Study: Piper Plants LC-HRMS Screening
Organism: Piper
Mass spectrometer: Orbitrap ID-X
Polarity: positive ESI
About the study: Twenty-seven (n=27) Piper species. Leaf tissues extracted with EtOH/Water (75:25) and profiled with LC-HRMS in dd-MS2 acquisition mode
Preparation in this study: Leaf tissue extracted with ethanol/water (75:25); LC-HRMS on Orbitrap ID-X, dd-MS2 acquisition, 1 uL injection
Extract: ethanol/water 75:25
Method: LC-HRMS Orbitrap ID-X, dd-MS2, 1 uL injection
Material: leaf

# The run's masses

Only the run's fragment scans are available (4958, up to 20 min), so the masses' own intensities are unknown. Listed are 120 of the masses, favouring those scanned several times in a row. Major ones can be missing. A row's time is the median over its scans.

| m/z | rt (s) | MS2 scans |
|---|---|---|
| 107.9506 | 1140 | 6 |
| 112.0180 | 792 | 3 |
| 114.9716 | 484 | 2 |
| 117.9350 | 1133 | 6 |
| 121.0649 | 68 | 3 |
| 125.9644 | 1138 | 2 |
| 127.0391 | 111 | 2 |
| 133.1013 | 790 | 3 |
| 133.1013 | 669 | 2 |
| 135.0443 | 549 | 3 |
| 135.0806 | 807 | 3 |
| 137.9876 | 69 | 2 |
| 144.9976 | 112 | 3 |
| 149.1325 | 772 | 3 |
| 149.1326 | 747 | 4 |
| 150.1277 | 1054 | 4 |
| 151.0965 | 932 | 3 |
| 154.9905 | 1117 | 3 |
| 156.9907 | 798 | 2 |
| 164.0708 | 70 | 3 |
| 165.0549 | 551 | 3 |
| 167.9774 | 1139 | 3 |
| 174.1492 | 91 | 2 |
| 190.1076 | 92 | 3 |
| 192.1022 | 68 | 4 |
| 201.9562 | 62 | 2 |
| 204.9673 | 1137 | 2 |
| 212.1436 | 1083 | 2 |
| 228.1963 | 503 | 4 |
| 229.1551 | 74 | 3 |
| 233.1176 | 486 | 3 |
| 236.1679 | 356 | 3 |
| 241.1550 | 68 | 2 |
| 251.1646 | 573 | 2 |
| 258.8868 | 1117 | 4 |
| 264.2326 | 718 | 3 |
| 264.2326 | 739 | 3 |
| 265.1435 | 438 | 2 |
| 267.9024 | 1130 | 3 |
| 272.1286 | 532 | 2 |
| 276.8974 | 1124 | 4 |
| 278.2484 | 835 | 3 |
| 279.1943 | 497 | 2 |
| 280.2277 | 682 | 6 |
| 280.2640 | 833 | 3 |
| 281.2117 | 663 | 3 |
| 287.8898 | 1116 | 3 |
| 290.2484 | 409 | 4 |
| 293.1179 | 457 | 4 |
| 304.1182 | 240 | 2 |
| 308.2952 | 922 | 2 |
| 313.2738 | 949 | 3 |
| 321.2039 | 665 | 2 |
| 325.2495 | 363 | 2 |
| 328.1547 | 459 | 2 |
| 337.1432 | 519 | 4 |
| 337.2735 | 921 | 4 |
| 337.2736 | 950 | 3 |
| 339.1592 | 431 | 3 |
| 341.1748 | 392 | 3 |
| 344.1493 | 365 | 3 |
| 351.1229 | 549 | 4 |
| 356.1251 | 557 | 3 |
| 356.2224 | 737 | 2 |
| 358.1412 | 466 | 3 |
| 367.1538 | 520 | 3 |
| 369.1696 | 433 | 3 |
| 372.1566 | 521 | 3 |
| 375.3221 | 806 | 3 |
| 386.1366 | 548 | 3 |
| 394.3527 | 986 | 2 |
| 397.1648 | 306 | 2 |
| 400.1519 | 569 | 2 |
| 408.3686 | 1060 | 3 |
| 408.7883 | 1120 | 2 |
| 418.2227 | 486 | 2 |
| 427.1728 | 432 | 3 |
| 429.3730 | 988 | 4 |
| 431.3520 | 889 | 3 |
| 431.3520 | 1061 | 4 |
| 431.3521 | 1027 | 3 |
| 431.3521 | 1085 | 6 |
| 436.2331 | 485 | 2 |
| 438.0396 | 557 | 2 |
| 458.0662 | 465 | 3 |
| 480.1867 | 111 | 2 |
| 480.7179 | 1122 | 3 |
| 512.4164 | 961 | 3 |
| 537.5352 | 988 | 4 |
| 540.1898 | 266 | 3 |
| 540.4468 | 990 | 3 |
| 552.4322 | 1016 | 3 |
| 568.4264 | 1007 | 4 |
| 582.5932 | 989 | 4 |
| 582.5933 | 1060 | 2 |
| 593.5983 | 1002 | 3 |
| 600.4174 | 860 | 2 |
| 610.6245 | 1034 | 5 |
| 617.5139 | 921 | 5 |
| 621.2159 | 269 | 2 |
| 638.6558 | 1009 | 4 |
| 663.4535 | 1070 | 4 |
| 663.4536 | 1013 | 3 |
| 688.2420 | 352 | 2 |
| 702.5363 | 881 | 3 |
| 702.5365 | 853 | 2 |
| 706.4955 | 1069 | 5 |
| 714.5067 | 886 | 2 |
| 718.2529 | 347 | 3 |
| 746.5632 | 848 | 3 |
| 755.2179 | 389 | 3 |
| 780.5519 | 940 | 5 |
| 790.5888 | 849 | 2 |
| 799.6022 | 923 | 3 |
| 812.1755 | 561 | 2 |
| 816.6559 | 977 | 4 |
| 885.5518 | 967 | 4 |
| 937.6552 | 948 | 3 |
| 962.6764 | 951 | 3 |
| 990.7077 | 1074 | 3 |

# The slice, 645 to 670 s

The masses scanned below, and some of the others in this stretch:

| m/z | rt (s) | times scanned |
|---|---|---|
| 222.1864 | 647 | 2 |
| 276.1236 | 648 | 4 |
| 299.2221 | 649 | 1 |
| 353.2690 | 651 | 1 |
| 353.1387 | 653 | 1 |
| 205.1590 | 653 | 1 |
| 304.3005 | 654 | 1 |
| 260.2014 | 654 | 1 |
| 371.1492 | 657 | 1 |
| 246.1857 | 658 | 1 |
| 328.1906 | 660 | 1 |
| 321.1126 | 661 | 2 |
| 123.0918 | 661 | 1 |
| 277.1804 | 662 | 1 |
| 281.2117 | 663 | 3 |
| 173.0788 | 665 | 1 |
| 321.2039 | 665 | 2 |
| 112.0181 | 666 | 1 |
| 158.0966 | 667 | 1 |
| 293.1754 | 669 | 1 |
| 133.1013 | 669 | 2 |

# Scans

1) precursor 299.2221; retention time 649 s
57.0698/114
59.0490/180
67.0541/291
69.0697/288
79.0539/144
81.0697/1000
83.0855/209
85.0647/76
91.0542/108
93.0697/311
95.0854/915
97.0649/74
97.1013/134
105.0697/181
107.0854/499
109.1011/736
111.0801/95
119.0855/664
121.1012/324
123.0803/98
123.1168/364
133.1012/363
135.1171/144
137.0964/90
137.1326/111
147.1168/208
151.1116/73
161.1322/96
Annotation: The ion is C17H31O4+.

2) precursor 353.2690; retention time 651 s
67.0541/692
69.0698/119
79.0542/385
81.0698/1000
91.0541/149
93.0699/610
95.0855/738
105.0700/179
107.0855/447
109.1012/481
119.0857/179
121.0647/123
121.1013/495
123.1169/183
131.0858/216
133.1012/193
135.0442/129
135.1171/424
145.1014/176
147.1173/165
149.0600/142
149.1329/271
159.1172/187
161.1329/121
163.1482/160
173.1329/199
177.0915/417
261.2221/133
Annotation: [M+H]+ of MG 18:3, C21H36O4.

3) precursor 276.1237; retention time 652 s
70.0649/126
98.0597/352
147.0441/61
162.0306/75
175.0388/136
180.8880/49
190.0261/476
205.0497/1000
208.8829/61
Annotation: Likely formula C15H17NO4 ([M+H]+, ion C15H18NO4+).
Chance of each structure for C15H17NO4 [M+H]+:
- COc1cc2c(cc1C=CC(=O)N1CCCC1)OCO2 0.49
- COc1cc(C=CC(=O)N2CCCC2)cc2c1OCO2 0.05
- other 0.46

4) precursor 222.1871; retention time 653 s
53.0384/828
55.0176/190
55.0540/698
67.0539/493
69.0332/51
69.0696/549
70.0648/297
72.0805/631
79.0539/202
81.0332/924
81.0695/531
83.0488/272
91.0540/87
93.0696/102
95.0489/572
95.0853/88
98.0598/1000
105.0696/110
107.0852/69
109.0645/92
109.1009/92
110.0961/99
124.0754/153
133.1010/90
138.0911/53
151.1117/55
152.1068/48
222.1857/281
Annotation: Low-mass fragments fit 151.1117 C10H15O+. No formula scored well. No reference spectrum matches.

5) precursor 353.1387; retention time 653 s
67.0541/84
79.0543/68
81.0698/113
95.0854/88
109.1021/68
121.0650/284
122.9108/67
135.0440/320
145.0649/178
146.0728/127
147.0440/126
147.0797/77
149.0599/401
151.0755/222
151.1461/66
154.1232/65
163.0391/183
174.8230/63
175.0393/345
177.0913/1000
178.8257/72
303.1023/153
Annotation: The ion is C21H21O5+.

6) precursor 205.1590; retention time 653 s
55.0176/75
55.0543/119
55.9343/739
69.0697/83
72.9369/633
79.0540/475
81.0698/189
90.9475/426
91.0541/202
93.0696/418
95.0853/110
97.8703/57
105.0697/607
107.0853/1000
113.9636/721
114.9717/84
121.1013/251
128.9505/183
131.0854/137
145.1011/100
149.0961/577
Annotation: The ion is C14H21O+.

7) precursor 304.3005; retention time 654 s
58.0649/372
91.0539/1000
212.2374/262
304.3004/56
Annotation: The ion is C21H38N+. Class: Benzene and substituted derivatives.

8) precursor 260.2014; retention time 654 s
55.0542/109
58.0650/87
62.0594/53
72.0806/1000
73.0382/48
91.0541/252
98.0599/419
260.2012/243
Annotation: The ion is C17H26NO+.

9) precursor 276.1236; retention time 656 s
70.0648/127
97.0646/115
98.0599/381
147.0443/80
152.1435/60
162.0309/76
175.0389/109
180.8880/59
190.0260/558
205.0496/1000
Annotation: Likely formula C15H17NO4 ([M+H]+, ion C15H18NO4+).
Chance of each structure for C15H17NO4 [M+H]+:
- COc1cc2c(cc1C=CC(=O)N1CCCC1)OCO2 0.49
- COc1cc(C=CC(=O)N2CCCC2)cc2c1OCO2 0.05
- other 0.46

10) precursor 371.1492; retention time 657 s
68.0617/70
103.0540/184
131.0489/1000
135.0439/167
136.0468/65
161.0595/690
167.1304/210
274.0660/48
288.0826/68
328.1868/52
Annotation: The ion is C21H23O6+.

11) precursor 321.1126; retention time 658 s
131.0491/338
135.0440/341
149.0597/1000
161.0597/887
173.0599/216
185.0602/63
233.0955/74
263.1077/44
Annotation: The ion is C20H17O4+.

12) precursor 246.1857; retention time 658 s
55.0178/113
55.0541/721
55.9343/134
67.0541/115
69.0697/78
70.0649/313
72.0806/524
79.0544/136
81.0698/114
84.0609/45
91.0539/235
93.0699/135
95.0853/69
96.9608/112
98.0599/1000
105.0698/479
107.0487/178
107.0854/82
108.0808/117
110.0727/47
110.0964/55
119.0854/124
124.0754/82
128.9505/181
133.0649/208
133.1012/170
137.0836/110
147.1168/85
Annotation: A weak lead: FA 12:4 amide of pyrrolidine, C16H23NO, [M+H]+.

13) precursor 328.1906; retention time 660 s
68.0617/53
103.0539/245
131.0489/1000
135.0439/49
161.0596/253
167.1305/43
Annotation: The ion is C20H26NO3+. Class: Benzodioxoles.

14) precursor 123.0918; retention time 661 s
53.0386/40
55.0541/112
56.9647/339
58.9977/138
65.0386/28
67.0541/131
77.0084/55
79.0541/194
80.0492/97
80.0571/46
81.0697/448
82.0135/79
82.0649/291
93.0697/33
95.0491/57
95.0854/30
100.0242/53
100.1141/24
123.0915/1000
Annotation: Low-mass fragments fit 82.0649 C5H8N+, 81.0697 C6H9+, 79.0541 C6H7+, 67.0541 C5H7+, 55.0541 C4H7+. No formula scored well. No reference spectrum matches.

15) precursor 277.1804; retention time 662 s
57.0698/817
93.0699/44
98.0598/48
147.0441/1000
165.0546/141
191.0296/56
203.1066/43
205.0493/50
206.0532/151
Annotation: Tentatively 3,5-Di-tert-butyl-4-hydroxycinnamic acid, (E)-, CC(C)(C)c1cc(C=CC(=O)O)cc(C(C)(C)C)c1O (C17H24O3, [M+H]+).
Chance of each structure for C17H24O3 [M+H]+:
- 3,5-Di-tert-butyl-4-hydroxycinnamic acid, (E)-, CC(C)(C)c1cc(C=CC(=O)O)cc(C(C)(C)C)c1O 0.67
- other 0.33

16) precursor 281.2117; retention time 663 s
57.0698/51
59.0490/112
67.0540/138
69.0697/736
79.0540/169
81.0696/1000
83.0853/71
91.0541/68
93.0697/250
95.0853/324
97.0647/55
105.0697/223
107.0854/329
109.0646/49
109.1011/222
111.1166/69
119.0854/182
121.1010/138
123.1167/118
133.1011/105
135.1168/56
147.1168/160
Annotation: The ion is C17H29O3+.

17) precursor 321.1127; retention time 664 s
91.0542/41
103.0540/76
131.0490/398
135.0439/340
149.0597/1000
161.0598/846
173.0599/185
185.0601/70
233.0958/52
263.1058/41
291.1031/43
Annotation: The ion is C20H17O4+.

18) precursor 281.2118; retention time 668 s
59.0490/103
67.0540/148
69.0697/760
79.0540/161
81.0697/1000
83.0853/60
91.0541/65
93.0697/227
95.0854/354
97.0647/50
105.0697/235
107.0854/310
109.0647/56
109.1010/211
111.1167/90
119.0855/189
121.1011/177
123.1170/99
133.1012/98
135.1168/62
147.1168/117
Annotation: The ion is C17H29O3+.

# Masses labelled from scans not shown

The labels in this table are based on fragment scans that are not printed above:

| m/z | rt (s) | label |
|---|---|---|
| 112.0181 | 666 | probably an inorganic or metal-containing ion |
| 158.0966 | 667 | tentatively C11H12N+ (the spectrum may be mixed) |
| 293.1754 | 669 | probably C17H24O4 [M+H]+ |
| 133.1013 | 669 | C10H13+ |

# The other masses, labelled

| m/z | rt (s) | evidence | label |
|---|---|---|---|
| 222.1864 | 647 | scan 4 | not assigned |
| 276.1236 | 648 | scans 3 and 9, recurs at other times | probably C15H17NO4 [M+H]+ (perhaps background, or a peak's tail) |
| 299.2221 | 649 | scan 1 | C17H31O4+ |
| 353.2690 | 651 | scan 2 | MG 18:3, C21H36O4 [M+H]+ |
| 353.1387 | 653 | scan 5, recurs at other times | C21H21O5+ (perhaps background, or a peak's tail) |
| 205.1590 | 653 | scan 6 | C14H21O+ |
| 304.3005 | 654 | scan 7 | C21H38N+ |
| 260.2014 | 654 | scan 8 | C17H26NO+ |
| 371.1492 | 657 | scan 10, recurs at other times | C21H23O6+ (perhaps background, or a peak's tail) |
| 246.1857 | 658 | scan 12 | tentatively FA 12:4 amide of pyrrolidine, C16H23NO [M+H]+ |
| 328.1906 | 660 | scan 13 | C20H26NO3+ |
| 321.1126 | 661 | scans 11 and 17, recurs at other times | C20H17O4+ (perhaps background, or a peak's tail) |
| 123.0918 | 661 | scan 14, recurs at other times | not assigned (perhaps background, or a peak's tail) |
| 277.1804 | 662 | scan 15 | tentatively 3,5-Di-tert-butyl-4-hydroxycinnamic acid, (E)-, C17H24O3 [M+H]+, usually a lab contaminant |
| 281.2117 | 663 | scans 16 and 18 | C17H29O3+ |
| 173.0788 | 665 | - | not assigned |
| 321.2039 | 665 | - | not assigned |